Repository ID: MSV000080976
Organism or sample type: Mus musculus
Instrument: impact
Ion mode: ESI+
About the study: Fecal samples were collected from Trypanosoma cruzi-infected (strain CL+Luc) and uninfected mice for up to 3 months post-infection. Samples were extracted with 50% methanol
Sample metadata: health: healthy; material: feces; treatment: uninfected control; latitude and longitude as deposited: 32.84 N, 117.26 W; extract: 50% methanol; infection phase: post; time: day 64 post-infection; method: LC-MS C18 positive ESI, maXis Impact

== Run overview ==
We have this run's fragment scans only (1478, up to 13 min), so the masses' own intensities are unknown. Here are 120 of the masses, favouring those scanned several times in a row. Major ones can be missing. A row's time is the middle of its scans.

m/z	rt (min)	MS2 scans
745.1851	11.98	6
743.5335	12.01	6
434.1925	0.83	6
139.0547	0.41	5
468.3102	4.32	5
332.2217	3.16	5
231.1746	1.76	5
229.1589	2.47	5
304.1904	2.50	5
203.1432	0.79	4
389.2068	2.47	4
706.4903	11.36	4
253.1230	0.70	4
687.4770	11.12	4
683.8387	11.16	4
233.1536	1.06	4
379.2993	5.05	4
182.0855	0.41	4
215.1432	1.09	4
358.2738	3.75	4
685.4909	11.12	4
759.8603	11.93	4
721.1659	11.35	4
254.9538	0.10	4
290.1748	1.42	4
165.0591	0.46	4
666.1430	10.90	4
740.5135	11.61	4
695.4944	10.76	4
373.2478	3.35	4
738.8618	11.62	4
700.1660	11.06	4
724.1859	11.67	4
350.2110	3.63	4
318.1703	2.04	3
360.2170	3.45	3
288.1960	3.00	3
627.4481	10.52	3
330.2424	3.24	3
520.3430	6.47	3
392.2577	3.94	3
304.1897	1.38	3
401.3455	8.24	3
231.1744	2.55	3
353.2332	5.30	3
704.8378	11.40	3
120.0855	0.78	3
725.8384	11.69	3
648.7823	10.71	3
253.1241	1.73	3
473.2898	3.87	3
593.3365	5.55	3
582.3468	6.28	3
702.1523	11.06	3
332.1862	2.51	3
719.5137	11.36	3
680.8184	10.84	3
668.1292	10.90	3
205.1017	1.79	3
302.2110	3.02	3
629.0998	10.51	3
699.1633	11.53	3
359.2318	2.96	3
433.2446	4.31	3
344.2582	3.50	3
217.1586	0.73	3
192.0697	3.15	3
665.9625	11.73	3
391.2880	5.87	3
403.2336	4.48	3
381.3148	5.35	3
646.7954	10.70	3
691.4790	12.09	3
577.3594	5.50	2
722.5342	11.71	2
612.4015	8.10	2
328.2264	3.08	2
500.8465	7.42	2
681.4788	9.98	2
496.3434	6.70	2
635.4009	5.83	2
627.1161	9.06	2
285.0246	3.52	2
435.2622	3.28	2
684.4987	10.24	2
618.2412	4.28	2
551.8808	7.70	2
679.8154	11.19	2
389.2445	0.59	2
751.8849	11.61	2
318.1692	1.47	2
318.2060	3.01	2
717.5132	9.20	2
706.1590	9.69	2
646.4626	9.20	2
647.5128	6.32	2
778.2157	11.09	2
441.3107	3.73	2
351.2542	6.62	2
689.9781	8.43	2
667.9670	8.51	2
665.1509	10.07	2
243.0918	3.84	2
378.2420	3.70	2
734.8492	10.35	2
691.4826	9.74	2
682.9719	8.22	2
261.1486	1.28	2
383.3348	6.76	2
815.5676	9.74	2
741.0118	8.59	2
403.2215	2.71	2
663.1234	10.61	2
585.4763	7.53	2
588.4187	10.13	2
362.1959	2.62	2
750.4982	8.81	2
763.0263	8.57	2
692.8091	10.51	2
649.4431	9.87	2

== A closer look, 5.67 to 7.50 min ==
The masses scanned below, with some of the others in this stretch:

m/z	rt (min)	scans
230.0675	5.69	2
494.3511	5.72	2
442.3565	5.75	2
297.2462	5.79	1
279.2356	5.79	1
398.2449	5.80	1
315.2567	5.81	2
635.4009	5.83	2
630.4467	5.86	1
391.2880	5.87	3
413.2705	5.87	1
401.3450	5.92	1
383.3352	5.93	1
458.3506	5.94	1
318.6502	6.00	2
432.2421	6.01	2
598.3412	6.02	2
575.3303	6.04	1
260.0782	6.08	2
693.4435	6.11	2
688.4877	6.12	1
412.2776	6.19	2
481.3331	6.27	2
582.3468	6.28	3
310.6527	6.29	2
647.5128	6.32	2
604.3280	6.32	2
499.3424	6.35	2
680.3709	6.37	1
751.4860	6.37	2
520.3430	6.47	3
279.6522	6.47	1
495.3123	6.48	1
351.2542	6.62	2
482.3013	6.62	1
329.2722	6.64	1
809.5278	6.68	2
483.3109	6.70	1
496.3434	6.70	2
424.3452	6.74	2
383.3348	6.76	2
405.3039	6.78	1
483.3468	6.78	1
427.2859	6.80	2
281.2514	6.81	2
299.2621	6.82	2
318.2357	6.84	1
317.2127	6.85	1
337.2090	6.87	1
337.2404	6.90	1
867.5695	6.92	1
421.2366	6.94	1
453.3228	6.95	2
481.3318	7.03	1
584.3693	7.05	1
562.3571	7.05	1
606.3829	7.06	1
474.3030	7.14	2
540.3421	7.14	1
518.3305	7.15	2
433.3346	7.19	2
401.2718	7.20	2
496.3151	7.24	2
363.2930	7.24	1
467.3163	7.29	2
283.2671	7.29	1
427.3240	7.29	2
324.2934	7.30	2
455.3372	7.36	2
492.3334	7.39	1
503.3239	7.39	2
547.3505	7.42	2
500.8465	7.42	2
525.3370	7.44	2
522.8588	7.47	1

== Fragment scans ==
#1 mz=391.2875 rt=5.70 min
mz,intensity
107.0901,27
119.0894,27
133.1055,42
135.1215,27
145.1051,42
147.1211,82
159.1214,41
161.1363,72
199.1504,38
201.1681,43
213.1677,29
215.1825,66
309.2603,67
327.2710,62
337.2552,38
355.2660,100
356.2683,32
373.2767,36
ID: The ion is C24H39O4+. A better scan would help confirm this. Much of the strong signal is not assigned to this ion.

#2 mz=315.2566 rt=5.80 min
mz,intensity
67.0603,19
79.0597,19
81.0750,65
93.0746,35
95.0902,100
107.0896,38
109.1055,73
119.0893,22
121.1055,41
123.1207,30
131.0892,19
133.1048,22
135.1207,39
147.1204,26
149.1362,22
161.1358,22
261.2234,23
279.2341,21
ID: Likely formula C18H34O4 ([M+H]+, ion C18H35O4+). Much of the strong signal is not assigned to this ion.

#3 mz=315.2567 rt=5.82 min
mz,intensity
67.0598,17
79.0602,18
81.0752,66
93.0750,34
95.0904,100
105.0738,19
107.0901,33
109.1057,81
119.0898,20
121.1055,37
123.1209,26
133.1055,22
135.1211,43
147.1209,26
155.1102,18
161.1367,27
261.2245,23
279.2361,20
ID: Likely formula C18H34O4 ([M+H]+, ion C18H35O4+). Much of the strong signal is not assigned to this ion.

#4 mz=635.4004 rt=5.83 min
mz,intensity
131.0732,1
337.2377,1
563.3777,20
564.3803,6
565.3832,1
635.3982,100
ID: Likely formula C30H60O12 ([M+Na]+, ion C30H60NaO12+). This ion alone may not settle the call. Estimated probability 0.89.

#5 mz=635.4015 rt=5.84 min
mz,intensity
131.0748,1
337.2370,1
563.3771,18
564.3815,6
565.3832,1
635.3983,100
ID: Likely formula C30H60O12 ([M+Na]+, ion C30H60NaO12+). This ion alone may not settle the call. Estimated probability 0.90.

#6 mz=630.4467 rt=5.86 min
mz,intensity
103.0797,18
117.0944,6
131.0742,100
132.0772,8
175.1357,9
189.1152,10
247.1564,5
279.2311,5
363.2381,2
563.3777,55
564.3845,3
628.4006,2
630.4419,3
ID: Elutes with scan 4, and together they fit one molecule, C30H60O12, as [M+Na]+ there and [M+NH4]+ here. That would make the ion C30H64NO12+.
Fragment ions: 247.1564 C12H23O5+; 279.2311 C18H31O2+; 563.3777 C29H55O10+; 630.4419 C30H64NO12+ (precursor)

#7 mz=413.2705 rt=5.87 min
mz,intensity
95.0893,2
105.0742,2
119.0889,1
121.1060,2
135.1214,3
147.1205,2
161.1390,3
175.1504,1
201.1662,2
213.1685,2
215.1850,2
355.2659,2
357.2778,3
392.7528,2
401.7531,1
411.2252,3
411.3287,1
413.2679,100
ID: Likely formula C24H38O4 ([M+Na]+, ion C24H38NaO4+).

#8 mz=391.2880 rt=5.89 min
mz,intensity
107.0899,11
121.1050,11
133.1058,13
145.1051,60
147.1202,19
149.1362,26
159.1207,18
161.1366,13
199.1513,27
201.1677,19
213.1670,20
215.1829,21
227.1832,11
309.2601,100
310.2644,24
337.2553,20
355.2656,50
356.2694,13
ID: Appears at about the same time as scan 7, and together they fit one molecule, C24H38O4, as [M+Na]+ there and [M+H]+ here. The ion is then C24H39O4+.

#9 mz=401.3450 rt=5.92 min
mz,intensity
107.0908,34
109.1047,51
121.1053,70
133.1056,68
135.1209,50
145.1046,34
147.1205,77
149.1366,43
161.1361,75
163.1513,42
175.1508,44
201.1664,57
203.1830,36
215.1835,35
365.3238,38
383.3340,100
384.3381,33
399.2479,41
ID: The ion is C27H45O2+. Much of the strong signal is not assigned to this ion.

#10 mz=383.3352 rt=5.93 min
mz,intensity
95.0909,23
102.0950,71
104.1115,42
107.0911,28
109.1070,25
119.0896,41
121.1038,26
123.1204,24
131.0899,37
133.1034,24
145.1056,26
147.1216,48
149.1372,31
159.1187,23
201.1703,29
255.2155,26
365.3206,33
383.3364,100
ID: Ion formula probably C27H43O+. Much of the strong signal is not assigned to this ion.

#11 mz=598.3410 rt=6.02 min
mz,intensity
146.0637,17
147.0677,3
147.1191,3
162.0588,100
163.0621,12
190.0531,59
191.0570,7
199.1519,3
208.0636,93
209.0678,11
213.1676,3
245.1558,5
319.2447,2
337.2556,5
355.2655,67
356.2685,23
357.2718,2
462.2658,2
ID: Formula candidates: C31H52NO8S+, score 0.08. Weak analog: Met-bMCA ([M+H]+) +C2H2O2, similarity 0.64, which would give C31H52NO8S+.

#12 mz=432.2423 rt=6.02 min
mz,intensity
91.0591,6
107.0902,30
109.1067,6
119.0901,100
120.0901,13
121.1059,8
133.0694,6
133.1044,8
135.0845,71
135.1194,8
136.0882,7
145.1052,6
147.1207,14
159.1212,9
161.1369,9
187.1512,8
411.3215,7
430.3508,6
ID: Ion formula probably C24H34NO6+. Much of the strong signal is not assigned to this ion.

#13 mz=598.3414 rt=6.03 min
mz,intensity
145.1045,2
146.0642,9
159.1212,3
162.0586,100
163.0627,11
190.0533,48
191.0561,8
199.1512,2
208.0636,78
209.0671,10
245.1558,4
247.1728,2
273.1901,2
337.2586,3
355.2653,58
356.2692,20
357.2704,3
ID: Formula candidates: C31H52NO8S+, score 0.11. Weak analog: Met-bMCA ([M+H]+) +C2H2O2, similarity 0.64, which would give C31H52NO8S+.

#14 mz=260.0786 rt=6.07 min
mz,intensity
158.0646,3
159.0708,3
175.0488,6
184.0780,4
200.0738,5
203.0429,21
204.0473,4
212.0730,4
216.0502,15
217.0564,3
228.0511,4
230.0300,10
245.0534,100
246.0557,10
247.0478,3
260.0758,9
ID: Formula candidates: C10H14NO7+, score 0.58. The first would be C10H13NO7 as [M+H]+. Under C10H14NO7+: assigned product ions: 230.0300 C8H8NO7+, 228.0511 C9H10NO6+, 216.0502 C8H10NO6+.

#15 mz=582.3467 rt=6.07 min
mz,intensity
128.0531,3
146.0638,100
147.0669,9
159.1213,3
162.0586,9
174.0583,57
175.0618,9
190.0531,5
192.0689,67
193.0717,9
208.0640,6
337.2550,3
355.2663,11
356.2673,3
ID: Ion formula probably C34H48NO7+. A better scan would help confirm this. Much of the strong signal is not assigned to this ion.

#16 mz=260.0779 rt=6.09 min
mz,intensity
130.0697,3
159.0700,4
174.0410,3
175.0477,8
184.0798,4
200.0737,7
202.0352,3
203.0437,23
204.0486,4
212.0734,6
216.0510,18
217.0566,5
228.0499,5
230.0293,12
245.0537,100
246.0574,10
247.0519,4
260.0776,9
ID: Likely formula C14H13NO2S ([M+H]+, ion C14H14NO2S+). Estimated probability 0.88.
Fragment ions: 212.0734 C13H10NO2+ (CH4S lost); 216.0510 C12H10NOS+ (C2H4O lost); 228.0499 C13H10NOS+ (CH4O lost); 230.0293 C12H8NO2S+ (C2H6 lost); 260.0776 C14H14NO2S+ (precursor)

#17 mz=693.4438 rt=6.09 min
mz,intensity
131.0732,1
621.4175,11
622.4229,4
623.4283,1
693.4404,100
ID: Likely formula C33H66O13 ([M+Na]+, ion C33H66NaO13+). This ion alone may not settle the call. Estimated probability 0.89.
Fragment ions: 621.4175 C30H62NaO11+ (C3H4O2 lost); 693.4404 C33H66NaO13+ (precursor)

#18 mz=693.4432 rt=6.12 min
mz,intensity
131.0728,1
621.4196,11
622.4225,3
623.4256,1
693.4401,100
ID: Likely formula C33H66O13 ([M+Na]+, ion C33H66NaO13+). This ion alone may not settle the call. Estimated probability 0.88.

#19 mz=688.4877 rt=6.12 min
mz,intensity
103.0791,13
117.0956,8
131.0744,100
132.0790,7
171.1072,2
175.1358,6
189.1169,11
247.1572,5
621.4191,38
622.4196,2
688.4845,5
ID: Elutes with scan 17, and together they fit one molecule, C33H66O13, as [M+Na]+ there and [M+NH4]+ here. The ion is then C33H70NO13+.
Fragment ions: 247.1572 C12H23O5+; 621.4191 C32H61O11+; 688.4845 C33H70NO13+ (precursor)

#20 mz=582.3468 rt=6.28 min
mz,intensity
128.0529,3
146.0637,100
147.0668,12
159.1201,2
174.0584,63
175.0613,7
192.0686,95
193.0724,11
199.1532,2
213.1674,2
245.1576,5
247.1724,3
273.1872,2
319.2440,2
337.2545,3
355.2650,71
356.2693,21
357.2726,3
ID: The ion is C34H48NO7+. A better scan would help confirm this. Much of the strong signal is not assigned to this ion.

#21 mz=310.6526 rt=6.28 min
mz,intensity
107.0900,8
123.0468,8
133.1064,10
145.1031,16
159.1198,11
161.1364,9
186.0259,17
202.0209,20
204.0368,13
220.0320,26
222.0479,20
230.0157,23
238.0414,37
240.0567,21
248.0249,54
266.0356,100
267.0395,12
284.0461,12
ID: Unassigned.

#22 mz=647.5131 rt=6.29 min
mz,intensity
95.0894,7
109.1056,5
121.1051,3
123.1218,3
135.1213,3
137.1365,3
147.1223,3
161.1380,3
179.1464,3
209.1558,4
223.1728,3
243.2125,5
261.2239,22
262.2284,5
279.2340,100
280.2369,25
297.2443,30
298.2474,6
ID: Ion formula probably C36H71O9+. Estimated probability 0.57.
Fragment ions: 243.2125 C18H27+; 261.2239 C18H29O+; 279.2340 C18H31O2+; 297.2443 C18H33O3+

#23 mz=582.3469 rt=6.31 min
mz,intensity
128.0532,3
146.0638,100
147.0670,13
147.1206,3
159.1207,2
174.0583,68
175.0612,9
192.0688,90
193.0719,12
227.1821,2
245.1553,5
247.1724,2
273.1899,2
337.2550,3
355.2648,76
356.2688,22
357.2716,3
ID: Ion formula probably C30H50N3O6S+. The selected precursor is its M+2 isotope peak. Estimated probability 0.57.

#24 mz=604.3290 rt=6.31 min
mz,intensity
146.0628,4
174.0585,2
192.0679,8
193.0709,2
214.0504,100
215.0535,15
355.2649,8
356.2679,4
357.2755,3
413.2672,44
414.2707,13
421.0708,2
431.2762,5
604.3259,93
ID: Ion formula probably C34H47NNaO7+. Estimated probability 0.64.
Possible structures for C34H47NO7 [M+Na]+ (probability): CC(CCC(=O)O)C1CCC2C3C(O)CC4CC(OC(=O)CC5C(=O)Nc6ccccc65)CCC4(C)C3CC(O)C12C (in silico), p=0.23; other, p=0.77
Fragment ions: 192.0679 C10H10NO3+; 413.2672 C24H38NaO4+ (C10H9NO3 lost); 604.3259 C34H47NNaO7+ (precursor)

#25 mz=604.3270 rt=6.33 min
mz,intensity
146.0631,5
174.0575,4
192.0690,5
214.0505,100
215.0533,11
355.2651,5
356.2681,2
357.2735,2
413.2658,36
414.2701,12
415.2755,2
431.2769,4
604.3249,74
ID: Ion formula probably C34H47NNaO7+. Estimated probability 0.64.
Possible structures for C34H47NO7 [M+Na]+ (probability): CC(CCC(=O)O)C1CCC2C3C(O)CC4CC(OC(=O)CC5C(=O)Nc6ccccc65)CCC4(C)C3CC(O)C12C (in silico), p=0.23; other, p=0.77
Fragment ions: 413.2658 C24H38NaO4+ (C10H9NO3 lost); 604.3249 C34H47NNaO7+ (precursor)

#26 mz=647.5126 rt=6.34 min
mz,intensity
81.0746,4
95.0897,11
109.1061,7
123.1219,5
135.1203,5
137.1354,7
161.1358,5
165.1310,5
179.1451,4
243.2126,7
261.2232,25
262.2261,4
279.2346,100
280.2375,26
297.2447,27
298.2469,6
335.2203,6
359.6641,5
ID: Ion formula probably C36H71O9+. Estimated probability 0.57.
Fragment ions: 243.2126 C18H27+; 261.2232 C18H29O+; 279.2346 C18H31O2+; 297.2447 C18H33O3+

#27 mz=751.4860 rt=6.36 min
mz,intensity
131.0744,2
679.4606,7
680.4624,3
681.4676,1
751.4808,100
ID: Ion formula probably C36H72NaO14+. This ion alone may not settle the call. Estimated probability 0.81.

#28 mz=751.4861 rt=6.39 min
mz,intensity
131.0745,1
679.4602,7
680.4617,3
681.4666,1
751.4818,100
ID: Ion formula probably C36H72NaO14+. This ion alone may not settle the call. Estimated probability 0.81.
Fragment ions: 679.4602 C33H68NaO12+ (C3H4O2 lost); 751.4818 C36H72NaO14+ (precursor)

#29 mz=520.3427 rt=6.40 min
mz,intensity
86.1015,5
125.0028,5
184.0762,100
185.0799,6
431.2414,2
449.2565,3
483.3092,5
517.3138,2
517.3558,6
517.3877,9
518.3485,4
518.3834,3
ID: Probably LPC 18:2, C26H50NO7P, as [M+H]+. Estimated probability 0.76.
Fragment ions: 184.0762 C12H10NO+

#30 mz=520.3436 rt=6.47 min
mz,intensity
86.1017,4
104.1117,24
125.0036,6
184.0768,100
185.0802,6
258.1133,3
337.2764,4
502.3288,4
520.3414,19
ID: Likely formula C26H50NO7P ([M+H]+, ion C26H51NO7P+). Estimated probability 0.98.
Fragment ions: 184.0768 C12H10NO+; 520.3414 C26H51NO7P+ (precursor)

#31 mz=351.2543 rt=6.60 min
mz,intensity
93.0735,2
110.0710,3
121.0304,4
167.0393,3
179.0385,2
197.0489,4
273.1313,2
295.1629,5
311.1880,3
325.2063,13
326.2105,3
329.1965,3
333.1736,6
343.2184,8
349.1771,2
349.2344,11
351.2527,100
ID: The ion is C19H36NaO4+. This ion alone may not settle the call.

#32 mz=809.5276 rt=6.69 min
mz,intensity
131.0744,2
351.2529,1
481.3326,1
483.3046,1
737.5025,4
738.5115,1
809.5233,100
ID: Likely formula C39H78O15 ([M+Na]+, ion C39H78NaO15+). This ion alone may not settle the call. Estimated probability 0.71.

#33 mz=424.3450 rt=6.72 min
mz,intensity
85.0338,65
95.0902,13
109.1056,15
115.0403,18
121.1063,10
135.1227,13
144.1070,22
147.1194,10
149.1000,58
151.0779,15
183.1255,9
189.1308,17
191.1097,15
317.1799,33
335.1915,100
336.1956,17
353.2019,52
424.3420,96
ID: Ion formula probably C25H46NO4+. A better scan would help confirm this. Much of the strong signal is not assigned to this ion.

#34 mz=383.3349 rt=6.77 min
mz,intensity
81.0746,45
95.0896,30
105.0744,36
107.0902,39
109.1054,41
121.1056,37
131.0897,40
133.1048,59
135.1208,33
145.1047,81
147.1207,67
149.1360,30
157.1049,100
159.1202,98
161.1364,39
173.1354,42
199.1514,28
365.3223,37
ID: The ion is C27H43O+. Much of the strong signal is not assigned to this ion.

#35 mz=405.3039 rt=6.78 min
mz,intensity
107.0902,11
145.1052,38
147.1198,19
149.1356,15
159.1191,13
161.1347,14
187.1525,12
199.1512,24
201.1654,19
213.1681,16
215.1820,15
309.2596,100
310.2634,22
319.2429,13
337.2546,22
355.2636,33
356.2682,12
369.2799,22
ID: Tentatively methyl (3alpha)-3-hydroxy-12-oxocholan-24-oate, COC(=O)CCC(C)C1CCC2C3CCC4CC(O)CCC4(C)C3CC(=O)C12C (C25H40O4, [M+H]+). Estimated probability 0.52.
Possible structures for C25H40O4 [M+H]+ (probability): methyl (3alpha)-3-hydroxy-12-oxocholan-24-oate, COC(=O)CCC(C)C1CCC2C3CCC4CC(O)CCC4(C)C3CC(=O)C12C, p=0.52; COC1CCC2(C)C(CCC3C2CC(=O)C2(C)C(C(C)CCC(=O)O)CCC32)C1, p=0.09; COC(=O)CCC(C)C1CCC2C3CCC4CCCCC4(C)C3C(O)C(=O)C12C, p=0.08; COC(=O)CCC(C)C1CCC2C3C(=O)CC4CC(O)CCC4(C)C3CCC12C, p=0.04; other, p=0.27
Fragment ions: 159.1191 C12H15+; 161.1347 C12H17+; 199.1512 C15H19+; 201.1654 C15H21+; 215.1820 C16H23+ (C9H18O4 lost); 309.2596 C23H33+; 319.2429 C24H31+; 337.2546 C24H33O+; 355.2636 C24H35O2+; 369.2799 C25H37O2+ (2 H2O lost)

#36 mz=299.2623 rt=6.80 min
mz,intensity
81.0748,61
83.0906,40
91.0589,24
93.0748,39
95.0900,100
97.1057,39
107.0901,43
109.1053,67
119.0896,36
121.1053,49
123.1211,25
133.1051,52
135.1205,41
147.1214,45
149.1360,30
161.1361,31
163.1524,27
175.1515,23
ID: The ion is C18H35O3+. A better scan would help confirm this. Much of the strong signal is not assigned to this ion.

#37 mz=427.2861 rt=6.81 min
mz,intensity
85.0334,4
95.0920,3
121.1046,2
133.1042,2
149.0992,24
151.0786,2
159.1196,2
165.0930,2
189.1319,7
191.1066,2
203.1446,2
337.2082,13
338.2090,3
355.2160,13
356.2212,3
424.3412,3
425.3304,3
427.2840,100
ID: Appears at about the same time as scan 35, and the two masses fit one molecule, C25H40O4, as [M+H]+ there and [M+Na]+ here. That would make the ion C25H40NaO4+.

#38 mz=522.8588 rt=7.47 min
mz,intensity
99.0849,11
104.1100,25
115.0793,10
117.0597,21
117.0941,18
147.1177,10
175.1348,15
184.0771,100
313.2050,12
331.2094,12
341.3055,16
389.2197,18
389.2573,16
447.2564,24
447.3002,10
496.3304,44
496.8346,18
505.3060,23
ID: Not annotated.

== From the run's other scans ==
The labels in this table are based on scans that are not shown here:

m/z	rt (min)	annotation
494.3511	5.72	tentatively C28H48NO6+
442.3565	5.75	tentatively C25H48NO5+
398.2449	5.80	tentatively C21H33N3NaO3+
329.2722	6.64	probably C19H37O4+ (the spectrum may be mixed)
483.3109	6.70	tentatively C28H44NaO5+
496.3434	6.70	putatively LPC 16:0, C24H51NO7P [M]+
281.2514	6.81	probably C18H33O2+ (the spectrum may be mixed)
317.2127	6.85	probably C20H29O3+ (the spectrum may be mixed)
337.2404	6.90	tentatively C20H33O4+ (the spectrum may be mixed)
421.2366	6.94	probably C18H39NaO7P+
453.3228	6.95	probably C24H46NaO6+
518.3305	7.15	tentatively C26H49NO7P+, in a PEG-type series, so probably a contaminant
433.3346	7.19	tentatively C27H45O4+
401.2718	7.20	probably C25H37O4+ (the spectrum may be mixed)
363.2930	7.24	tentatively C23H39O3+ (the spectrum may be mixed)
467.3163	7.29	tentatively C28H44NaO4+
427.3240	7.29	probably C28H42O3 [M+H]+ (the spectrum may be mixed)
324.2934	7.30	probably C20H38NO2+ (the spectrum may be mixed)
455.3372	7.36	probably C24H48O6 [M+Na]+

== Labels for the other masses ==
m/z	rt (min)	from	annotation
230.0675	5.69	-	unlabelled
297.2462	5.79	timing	probably [M+H-H2O]+ of the molecule that gives 315.2567 (C18H34O4)
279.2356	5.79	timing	probably [M+H-2H2O]+ of the molecule that gives 315.2567 (C18H34O4)
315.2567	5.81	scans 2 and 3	probably C18H34O4 [M+H]+ (the spectrum may be mixed)
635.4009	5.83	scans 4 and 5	probably C30H60O12 [M+Na]+
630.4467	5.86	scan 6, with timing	probably [M+NH4]+ of the molecule that gives 635.4009 (C30H60O12)
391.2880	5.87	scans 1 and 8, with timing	probably [M+H]+ of the molecule that gives 413.2705 (C24H38O4)
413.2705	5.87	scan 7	probably C24H38O4 [M+Na]+
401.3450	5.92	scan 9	probably C27H45O2+ (the spectrum may be mixed)
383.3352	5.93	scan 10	tentatively C27H43O+ (the spectrum may be mixed)
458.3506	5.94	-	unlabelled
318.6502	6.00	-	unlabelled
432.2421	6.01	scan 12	tentatively C24H34NO6+ (the spectrum may be mixed)
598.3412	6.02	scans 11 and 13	unlabelled
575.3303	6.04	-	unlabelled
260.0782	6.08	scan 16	probably C14H13NO2S [M+H]+
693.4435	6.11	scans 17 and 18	probably C33H66O13 [M+Na]+
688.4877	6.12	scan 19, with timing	probably [M+NH4]+ of the molecule that gives 693.4435 (C33H66O13)
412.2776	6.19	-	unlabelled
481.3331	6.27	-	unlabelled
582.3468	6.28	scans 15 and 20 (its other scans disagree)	tentatively C34H48NO7+ (the spectrum may be mixed)
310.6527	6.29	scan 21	unlabelled
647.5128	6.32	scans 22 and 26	tentatively C36H71O9+
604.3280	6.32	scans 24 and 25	tentatively C34H47NNaO7+
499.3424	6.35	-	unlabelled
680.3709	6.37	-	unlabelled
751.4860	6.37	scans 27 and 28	tentatively C36H72NaO14+
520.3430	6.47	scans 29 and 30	likely LPC 18:2, C26H50NO7P [M+H]+
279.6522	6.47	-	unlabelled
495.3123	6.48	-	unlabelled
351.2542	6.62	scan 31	probably C19H36NaO4+
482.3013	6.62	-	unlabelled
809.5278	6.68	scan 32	probably C39H78O15 [M+Na]+
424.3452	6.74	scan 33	tentatively C25H46NO4+ (the spectrum may be mixed)
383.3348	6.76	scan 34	probably C27H43O+ (the spectrum may be mixed)
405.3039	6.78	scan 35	tentatively methyl (3alpha)-3-hydroxy-12-oxocholan-24-oate, C25H40O4 [M+H]+
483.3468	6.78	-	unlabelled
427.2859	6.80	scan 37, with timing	probably [M+Na]+ of the molecule that gives 405.3039 (C25H40O4)
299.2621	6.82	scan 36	probably C18H35O3+ (the spectrum may be mixed)
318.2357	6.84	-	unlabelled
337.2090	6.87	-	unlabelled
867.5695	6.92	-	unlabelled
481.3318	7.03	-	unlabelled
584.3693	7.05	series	likely an ethoxylated polymer, one of a series with steps of C2H4O
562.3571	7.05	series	likely an ethoxylated polymer, one of a series with steps of C2H4O
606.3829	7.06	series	likely an ethoxylated polymer, one of a series with steps of C2H4O
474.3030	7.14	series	likely an ethoxylated polymer, one of a series with steps of C2H4O
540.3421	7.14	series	likely an ethoxylated polymer, one of a series with steps of C2H4O
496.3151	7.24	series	likely an ethoxylated polymer, one of a series with steps of C2H4O
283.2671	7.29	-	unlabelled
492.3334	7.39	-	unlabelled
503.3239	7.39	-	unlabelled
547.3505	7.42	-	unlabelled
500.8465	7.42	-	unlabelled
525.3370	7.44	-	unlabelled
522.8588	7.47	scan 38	unlabelled

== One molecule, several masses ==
- At 5.81 min, 3 masses probably come from one molecule, C18H34O4: 315.2567 [M+H]+, 297.2462 [M+H-H2O]+ and 279.2356 [M+H-2H2O]+.
- At 5.83 min, 2 masses probably come from one molecule, C30H60O12: 635.4009 [M+Na]+ and 630.4467 [M+NH4]+.
- At 5.87 min, 2 masses probably come from one molecule, C24H38O4: 413.2705 [M+Na]+ and 391.2880 [M+H]+.
- At 6.11 min, 2 masses probably come from one molecule, C33H66O13: 693.4435 [M+Na]+ and 688.4877 [M+NH4]+.
- At 6.78 min, 2 masses probably come from one molecule, tentatively methyl (3alpha)-3-hydroxy-12-oxocholan-24-oate (C25H40O4): 405.3039 [M+H]+ and 427.2859 [M+Na]+.